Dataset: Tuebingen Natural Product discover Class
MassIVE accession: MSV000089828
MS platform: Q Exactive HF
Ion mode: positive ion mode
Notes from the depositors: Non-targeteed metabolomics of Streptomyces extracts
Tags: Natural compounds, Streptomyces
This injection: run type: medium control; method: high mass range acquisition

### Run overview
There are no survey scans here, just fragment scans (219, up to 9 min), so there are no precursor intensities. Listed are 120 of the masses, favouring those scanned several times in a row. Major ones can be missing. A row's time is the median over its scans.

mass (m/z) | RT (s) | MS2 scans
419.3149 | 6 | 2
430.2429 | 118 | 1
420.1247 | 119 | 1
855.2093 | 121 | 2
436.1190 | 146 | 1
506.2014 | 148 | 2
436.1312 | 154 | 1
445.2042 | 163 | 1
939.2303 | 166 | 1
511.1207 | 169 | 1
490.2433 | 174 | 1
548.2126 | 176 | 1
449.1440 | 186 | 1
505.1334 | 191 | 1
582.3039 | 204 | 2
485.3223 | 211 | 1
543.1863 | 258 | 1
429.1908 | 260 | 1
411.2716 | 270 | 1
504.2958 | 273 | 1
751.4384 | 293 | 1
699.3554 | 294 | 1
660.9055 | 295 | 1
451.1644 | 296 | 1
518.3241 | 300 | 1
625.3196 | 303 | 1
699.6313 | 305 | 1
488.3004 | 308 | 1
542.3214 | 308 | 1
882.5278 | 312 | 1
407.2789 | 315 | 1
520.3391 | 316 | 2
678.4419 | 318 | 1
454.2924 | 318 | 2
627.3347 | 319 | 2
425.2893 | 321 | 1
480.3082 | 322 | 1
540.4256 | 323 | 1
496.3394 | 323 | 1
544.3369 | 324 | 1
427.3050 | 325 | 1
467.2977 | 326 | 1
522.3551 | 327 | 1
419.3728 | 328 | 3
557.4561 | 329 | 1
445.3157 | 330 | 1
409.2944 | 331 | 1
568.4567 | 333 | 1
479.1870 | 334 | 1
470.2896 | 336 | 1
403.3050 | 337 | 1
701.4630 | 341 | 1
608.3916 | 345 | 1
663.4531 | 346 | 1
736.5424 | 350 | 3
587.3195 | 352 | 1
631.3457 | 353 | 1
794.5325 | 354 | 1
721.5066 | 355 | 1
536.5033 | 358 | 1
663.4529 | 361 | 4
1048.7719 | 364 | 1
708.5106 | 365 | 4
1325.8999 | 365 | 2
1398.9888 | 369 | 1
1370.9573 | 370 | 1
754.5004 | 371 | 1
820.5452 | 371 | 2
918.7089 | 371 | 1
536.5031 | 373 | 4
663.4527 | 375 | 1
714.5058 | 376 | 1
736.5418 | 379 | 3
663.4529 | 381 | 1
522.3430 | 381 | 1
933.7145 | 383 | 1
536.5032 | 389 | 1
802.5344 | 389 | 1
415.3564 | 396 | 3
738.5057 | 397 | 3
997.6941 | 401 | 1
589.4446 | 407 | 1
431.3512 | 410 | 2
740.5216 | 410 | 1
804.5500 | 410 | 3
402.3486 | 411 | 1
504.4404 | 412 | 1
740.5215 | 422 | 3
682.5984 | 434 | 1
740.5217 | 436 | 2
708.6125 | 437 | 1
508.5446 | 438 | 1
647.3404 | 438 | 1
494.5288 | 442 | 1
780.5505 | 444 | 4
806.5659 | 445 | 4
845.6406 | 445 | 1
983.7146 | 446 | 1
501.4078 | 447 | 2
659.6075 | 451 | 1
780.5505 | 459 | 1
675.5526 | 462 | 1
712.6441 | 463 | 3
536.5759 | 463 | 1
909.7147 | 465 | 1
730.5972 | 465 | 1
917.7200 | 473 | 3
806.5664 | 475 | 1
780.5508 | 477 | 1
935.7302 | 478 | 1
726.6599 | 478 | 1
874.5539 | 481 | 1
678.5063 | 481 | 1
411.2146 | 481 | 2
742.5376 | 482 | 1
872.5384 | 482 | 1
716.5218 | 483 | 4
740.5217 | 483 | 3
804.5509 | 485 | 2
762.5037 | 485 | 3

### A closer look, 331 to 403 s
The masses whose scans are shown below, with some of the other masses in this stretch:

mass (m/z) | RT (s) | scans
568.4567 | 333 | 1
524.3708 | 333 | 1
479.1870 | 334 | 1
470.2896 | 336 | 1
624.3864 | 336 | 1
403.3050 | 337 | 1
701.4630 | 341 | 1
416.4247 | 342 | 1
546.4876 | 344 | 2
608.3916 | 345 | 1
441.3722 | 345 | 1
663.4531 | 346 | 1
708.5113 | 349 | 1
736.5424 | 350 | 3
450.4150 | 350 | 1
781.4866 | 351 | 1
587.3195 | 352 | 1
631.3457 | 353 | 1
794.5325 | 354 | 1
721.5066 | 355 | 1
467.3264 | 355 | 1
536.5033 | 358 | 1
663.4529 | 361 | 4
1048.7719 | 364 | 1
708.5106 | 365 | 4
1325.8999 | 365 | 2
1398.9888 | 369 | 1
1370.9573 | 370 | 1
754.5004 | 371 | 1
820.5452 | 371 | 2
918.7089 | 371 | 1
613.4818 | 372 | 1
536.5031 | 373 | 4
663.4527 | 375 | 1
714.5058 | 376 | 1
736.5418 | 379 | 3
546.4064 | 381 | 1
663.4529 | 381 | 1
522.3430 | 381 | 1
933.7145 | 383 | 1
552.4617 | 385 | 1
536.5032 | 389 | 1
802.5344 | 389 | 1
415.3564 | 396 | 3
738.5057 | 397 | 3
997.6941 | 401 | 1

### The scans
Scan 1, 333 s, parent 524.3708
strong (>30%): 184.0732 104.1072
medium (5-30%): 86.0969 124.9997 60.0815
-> LPC 18:0, C26H54NO7P, [M+H]+; lysophosphatidylcholine by its class-specific fragments.
Fragment ions:
  60.0815 = C3H10N+
  86.0969 = C5H12N+
  104.1072 = C5H14NO+
  124.9997 = C2H6O4P+
  184.0732 = C5H15NO4P+

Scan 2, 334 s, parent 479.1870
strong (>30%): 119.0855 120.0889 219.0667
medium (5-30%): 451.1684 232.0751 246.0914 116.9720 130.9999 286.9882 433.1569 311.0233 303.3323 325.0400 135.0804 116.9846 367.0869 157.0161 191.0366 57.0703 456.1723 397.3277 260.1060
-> By mass alone: 135.0804 C9H11O+, 119.0855 C9H11+, 57.0703 C4H9+.

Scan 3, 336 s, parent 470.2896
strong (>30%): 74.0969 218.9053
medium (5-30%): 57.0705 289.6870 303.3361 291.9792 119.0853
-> By mass alone: 74.0969 C4H12N+, 57.0705 C4H9+.

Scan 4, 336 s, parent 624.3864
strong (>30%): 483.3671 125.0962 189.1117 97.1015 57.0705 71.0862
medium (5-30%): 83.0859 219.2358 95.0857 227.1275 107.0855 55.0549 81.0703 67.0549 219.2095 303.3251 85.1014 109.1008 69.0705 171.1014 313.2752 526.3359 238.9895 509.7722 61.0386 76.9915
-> The ion is C30H59NO10P+. Class: Glycerophospholipids.
Fragment ions:
  55.0549 = C4H7+
  57.0705 = C4H9+
  67.0549 = C5H7+
  69.0705 = C5H9+
  71.0862 = C5H11+
  81.0703 = C6H9+
  83.0859 = C6H11+
  85.1014 = C6H13+
  95.0857 = C7H11+
  97.1015 = C7H13+
  107.0855 = C8H11+
  109.1008 = C8H13+
  125.0962 = C8H13O+
  171.1014 = C9H15O3+
  189.1117 = C9H17O4+
  227.1275 = C12H19O4+
  313.2752 = C19H37O3+

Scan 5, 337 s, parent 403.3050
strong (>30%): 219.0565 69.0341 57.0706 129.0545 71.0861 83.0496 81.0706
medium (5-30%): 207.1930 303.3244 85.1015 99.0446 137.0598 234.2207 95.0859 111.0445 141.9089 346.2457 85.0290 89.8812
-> Likely formula C22H42O6 ([M+H]+, ion C22H43O6+). Class: Fatty Acyls.
Structure candidates, most likely first:
  Span 40, CCCCCCCCCCCCCCCC(=O)OCC(O)C1OCC(O)C1O as [M+H]+ 23%
  2,3,4,5,6-pentahydroxyhexyl hexadecanoate, CCCCCCCCCCCCCCCC(=O)OCC(O)C(O)C(O)C(O)CO as [M+H-H2O]+ 5%
  not listed 72%
Fragment ions:
  57.0706 = C4H9+
  69.0341 = C4H5O+
  71.0861 = C5H11+
  81.0706 = C6H9+
  83.0496 = C5H7O+
  85.0290 = C4H5O2+
  85.1015 = C6H13+
  95.0859 = C7H11+
  99.0446 = C5H7O2+
  111.0445 = C6H7O2+
  129.0545 = C6H9O3+
  137.0598 = C8H9O2+

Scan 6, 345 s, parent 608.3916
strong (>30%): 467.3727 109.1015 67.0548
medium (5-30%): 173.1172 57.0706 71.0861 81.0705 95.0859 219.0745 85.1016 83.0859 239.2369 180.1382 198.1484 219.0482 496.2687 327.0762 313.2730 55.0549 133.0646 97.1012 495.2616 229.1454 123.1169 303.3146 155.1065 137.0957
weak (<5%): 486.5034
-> The ion is C30H59NO9P+. Class: Glycerophospholipids.
Fragment ions:
  55.0549 = C4H7+
  57.0706 = C4H9+
  67.0548 = C5H7+
  71.0861 = C5H11+
  81.0705 = C6H9+
  83.0859 = C6H11+
  85.1016 = C6H13+
  95.0859 = C7H11+
  97.1012 = C7H13+
  109.1015 = C8H13+
  123.1169 = C9H15+
  133.0646 = C9H9O+
  137.0957 = C9H13O+
  155.1065 = C9H15O2+
  173.1172 = C9H17O3+
  180.1382 = C11H18NO+
  198.1484 = C11H20NO2+
  239.2369 = C16H31O+
  496.2687 = C22H43NO9P+

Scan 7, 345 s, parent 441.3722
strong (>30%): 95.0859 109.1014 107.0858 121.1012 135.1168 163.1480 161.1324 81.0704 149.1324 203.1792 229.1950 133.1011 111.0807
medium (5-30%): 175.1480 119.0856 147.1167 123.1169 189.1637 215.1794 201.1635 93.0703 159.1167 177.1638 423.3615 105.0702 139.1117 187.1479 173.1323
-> The ion is C30H49O2+. Class: Prenol lipids.
Fragment ions:
  81.0704 = C6H9+
  93.0703 = C7H9+
  95.0859 = C7H11+
  105.0702 = C8H9+
  107.0858 = C8H11+
  109.1014 = C8H13+
  111.0807 = C7H11O+
  119.0856 = C9H11+
  121.1012 = C9H13+
  123.1169 = C9H15+
  133.1011 = C10H13+
  135.1168 = C10H15+
  139.1117 = C9H15O+
  147.1167 = C11H15+
  149.1324 = C11H17+
  159.1167 = C12H15+
  161.1324 = C12H17+
  163.1480 = C12H19+
  173.1323 = C13H17+
  175.1480 = C13H19+
  177.1638 = C13H21+
  187.1479 = C14H19+
  189.1637 = C14H21+
  201.1635 = C15H21+
  203.1792 = C15H23+
  215.1794 = C16H23+
  229.1950 = C17H25+

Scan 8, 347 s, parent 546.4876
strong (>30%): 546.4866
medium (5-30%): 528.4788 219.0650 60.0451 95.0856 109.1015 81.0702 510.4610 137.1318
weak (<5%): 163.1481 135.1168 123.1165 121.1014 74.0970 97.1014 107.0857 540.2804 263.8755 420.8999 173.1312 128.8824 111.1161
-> Tentative composition C35H64NO3+.
Fragment ions:
  60.0451 = C2H6NO+
  74.0970 = C4H12N+
  81.0702 = C6H9+
  95.0856 = C7H11+
  97.1014 = C7H13+
  107.0857 = C8H11+
  109.1015 = C8H13+
  111.1161 = C8H15+
  121.1014 = C9H13+
  123.1165 = C9H15+
  135.1168 = C10H15+
  163.1481 = C12H19+
  528.4788 = C35H62NO2+
  546.4866 = C35H64NO3+ precursor

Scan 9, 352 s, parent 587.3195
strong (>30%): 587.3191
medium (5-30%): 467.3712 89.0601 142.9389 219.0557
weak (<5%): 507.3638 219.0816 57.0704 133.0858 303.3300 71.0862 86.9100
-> Losses from the precursor: SO3 to 507.3638. By mass alone: 133.0858 C6H13O3+, 89.0601 C4H9O2+, 71.0862 C5H11+, 57.0704 C4H9+.

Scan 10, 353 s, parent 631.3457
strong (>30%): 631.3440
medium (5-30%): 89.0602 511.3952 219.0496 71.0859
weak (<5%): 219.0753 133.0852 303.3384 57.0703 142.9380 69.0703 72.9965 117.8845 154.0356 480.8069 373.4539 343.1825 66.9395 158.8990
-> By mass alone: 89.0602 C4H9O2+, 71.0859 C5H11+, 69.0703 C5H9+, 57.0703 C4H9+.

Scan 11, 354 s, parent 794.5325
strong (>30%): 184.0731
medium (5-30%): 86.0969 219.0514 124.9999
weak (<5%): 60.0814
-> Probably PC 36:6;O, C44H76NO9P, as [M+H]+.
Fragment ions:
  60.0814 = C3H10N+
  86.0969 = C5H12N+
  124.9999 = C2H6O4P+
  184.0731 = C5H15NO4P+

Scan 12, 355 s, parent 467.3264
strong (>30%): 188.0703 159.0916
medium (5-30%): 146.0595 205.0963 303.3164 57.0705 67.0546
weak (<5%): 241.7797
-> Tentatively the lipid FA 18:2 amide of tryptophan (C29H42N2O3, [M+H]+).
Fragment ions:
  57.0705 = C4H9+
  67.0546 = C5H7+
  146.0595 = C9H8NO+
  159.0916 = C10H11N2+
  188.0703 = C11H10NO2+

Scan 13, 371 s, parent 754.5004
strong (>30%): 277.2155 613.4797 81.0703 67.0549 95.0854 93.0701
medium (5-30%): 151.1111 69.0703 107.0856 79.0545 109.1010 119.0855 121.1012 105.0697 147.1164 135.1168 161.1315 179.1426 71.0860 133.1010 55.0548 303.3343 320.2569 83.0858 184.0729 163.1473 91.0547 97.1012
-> Tentative composition C41H73NO9P+.
Fragment ions:
  55.0548 = C4H7+
  67.0549 = C5H7+
  69.0703 = C5H9+
  71.0860 = C5H11+
  79.0545 = C6H7+
  81.0703 = C6H9+
  83.0858 = C6H11+
  91.0547 = C7H7+
  93.0701 = C7H9+
  95.0854 = C7H11+
  97.1012 = C7H13+
  105.0697 = C8H9+
  107.0856 = C8H11+
  109.1010 = C8H13+
  119.0855 = C9H11+
  121.1012 = C9H13+
  133.1010 = C10H13+
  135.1168 = C10H15+
  147.1164 = C11H15+
  179.1426 = C12H19O+
  184.0729 = C5H15NO4P+

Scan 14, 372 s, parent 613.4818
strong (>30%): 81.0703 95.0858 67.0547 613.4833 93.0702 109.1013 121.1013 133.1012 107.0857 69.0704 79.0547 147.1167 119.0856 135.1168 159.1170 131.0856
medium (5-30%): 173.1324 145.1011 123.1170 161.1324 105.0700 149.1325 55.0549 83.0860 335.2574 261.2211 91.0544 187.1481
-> The ion is C39H65O5+.
Fragment ions:
  55.0549 = C4H7+
  67.0547 = C5H7+
  69.0704 = C5H9+
  79.0547 = C6H7+
  81.0703 = C6H9+
  83.0860 = C6H11+
  91.0544 = C7H7+
  93.0702 = C7H9+
  95.0858 = C7H11+
  105.0700 = C8H9+
  107.0857 = C8H11+
  109.1013 = C8H13+
  119.0856 = C9H11+
  121.1013 = C9H13+
  123.1170 = C9H15+
  131.0856 = C10H11+
  133.1012 = C10H13+
  135.1168 = C10H15+
  145.1011 = C11H13+
  147.1167 = C11H15+
  149.1325 = C11H17+
  159.1170 = C12H15+
  161.1324 = C12H17+
  173.1324 = C13H17+
  187.1481 = C14H19+
  261.2211 = C18H29O+
  613.4833 = C39H65O5+ precursor

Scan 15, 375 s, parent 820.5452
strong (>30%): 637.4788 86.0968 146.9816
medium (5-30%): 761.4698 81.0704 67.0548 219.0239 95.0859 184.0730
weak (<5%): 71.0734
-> Tentative composition C44H80NNaO9P+.

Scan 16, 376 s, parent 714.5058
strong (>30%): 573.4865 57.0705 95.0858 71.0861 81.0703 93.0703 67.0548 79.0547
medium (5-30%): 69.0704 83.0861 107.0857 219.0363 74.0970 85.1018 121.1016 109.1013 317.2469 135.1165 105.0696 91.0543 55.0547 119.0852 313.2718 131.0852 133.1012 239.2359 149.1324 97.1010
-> Level 3: PE 34:3 | C39H72NO8P | [M+H]+.
Fragment ions:
  55.0547 = C4H7+
  57.0705 = C4H9+
  67.0548 = C5H7+
  69.0704 = C5H9+
  71.0861 = C5H11+
  74.0970 = C4H12N+
  79.0547 = C6H7+
  81.0703 = C6H9+
  83.0861 = C6H11+
  85.1018 = C6H13+
  91.0543 = C7H7+
  93.0703 = C7H9+
  95.0858 = C7H11+
  97.1010 = C7H13+
  105.0696 = C8H9+
  107.0857 = C8H11+
  109.1013 = C8H13+
  119.0852 = C9H11+
  121.1016 = C9H13+
  131.0852 = C10H11+
  133.1012 = C10H13+
  135.1165 = C10H15+
  149.1324 = C11H17+

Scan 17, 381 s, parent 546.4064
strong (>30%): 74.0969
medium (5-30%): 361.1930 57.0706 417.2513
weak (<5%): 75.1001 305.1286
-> Tentative formulas, best first: C33H57NO3P+, score 0.18. By mass alone: 74.0969 C4H12N+.

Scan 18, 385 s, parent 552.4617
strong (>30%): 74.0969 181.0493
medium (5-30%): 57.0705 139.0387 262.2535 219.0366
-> Tentative composition C33H62NO5+.
Fragment ions:
  57.0705 = C4H9+
  139.0387 = C7H7O3+
  181.0493 = C9H9O4+
  262.2535 = C18H32N+

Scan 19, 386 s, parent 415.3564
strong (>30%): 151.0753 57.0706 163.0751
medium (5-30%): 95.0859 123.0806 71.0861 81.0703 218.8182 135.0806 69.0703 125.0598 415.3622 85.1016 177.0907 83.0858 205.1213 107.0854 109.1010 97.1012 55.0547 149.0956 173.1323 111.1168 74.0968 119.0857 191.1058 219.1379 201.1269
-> Tentative composition C28H47O2+.
Structure candidates for C28H46O2 [M+H]+, most likely first:
  dehydro-gamma-tocopherol, Cc1c(O)cc2c(c1C)OC(C)(CCCC(C)CCCC(C)CCCC(C)C)C=C2 8%
  CC(=CCCC(C)CCCC1(C)CCc2c(C)c(O)cc(C)c2O1)CCCC(C)C 6%
  not listed 86%
Fragment ions:
  55.0547 = C4H7+
  57.0706 = C4H9+
  69.0703 = C5H9+
  71.0861 = C5H11+
  81.0703 = C6H9+
  83.0858 = C6H11+
  85.1016 = C6H13+
  95.0859 = C7H11+
  97.1012 = C7H13+
  107.0854 = C8H11+
  109.1010 = C8H13+
  111.1168 = C8H15+
  119.0857 = C9H11+
  123.0806 = C8H11O+
  125.0598 = C7H9O2+
  135.0806 = C9H11O+
  149.0956 = C10H13O+
  151.0753 = C9H11O2+
  163.0751 = C10H11O2+
  173.1323 = C13H17+
  177.0907 = C11H13O2+
  201.1269 = C14H17O+
  219.1379 = C14H19O2+
  415.3622 = C28H47O2+ precursor

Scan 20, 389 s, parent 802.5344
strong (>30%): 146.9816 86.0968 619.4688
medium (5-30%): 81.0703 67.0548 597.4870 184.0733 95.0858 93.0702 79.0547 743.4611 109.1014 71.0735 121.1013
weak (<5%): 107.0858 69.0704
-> Lipid PC 36:5 (C44H78NO8P, [M+Na]+); chains and positions are not fixed.
Fragment ions:
  67.0548 = C5H7+
  69.0704 = C5H9+
  79.0547 = C6H7+
  81.0703 = C6H9+
  86.0968 = C5H12N+
  93.0702 = C7H9+
  95.0858 = C7H11+
  107.0858 = C8H11+
  109.1014 = C8H13+
  121.1013 = C9H13+
  146.9816 = C2H5NaO4P+
  619.4688 = C32H69NaO7P+

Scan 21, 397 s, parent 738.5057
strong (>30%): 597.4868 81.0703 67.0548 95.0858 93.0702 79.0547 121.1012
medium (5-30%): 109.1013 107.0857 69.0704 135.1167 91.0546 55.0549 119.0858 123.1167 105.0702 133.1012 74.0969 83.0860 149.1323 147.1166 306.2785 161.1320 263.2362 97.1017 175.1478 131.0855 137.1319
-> phosphatidylethanolamine; PE 36:5; C41H72NO8P; [M+H]+.
Fragment ions:
  55.0549 = C4H7+
  67.0548 = C5H7+
  69.0704 = C5H9+
  74.0969 = C4H12N+
  79.0547 = C6H7+
  81.0703 = C6H9+
  83.0860 = C6H11+
  91.0546 = C7H7+
  93.0702 = C7H9+
  95.0858 = C7H11+
  97.1017 = C7H13+
  105.0702 = C8H9+
  107.0857 = C8H11+
  109.1013 = C8H13+
  119.0858 = C9H11+
  121.1012 = C9H13+
  123.1167 = C9H15+
  131.0855 = C10H11+
  133.1012 = C10H13+
  135.1167 = C10H15+
  137.1319 = C10H17+
  147.1166 = C11H15+
  149.1323 = C11H17+
  161.1320 = C12H17+
  175.1478 = C13H19+

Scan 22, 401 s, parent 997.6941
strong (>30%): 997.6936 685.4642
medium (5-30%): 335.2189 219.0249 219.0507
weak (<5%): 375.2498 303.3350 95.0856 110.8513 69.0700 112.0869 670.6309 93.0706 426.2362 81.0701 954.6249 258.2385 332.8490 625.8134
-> By mass alone: 112.0869 C5H10N3+, 95.0856 C7H11+, 81.0701 C6H9+, 69.0700 C5H9+.

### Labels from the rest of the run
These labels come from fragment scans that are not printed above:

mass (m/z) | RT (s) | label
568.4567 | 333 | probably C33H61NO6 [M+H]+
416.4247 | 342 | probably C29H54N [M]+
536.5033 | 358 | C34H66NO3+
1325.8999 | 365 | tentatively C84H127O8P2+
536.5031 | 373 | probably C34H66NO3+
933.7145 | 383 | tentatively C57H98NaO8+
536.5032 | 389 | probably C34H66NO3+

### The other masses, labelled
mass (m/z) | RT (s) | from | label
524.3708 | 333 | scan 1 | LPC 18:0, C26H54NO7P [M+H]+
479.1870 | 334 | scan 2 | no label
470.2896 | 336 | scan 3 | no label
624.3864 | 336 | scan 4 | C30H59NO10P+
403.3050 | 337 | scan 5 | probably C22H42O6 [M+H]+
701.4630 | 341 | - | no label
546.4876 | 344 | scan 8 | tentatively C35H64NO3+
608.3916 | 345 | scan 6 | C30H59NO9P+
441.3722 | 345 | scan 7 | C30H49O2+
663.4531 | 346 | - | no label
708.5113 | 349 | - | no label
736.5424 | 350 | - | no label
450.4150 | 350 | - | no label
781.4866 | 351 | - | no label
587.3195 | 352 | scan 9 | no label
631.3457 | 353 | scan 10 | no label
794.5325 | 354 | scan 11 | likely PC 36:6;O, C44H76NO9P [M+H]+
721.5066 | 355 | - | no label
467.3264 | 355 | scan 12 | tentatively FA 18:2 amide of tryptophan, C29H42N2O3 [M+H]+
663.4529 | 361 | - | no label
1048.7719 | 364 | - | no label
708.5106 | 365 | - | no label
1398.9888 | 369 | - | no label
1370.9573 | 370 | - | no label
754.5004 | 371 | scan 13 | tentatively C41H73NO9P+
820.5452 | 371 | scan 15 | tentatively C44H80NNaO9P+
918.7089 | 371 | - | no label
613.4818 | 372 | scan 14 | C39H65O5+
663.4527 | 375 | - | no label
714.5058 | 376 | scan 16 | PE 34:3, C39H72NO8P [M+H]+
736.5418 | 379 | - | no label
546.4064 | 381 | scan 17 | no label
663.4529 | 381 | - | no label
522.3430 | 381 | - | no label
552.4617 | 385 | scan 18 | tentatively C33H62NO5+
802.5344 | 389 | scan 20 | PC 36:5, C44H78NO8P [M+Na]+
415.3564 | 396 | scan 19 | tentatively C28H47O2+
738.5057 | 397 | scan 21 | PE 36:5, C41H72NO8P [M+H]+
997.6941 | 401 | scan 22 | no label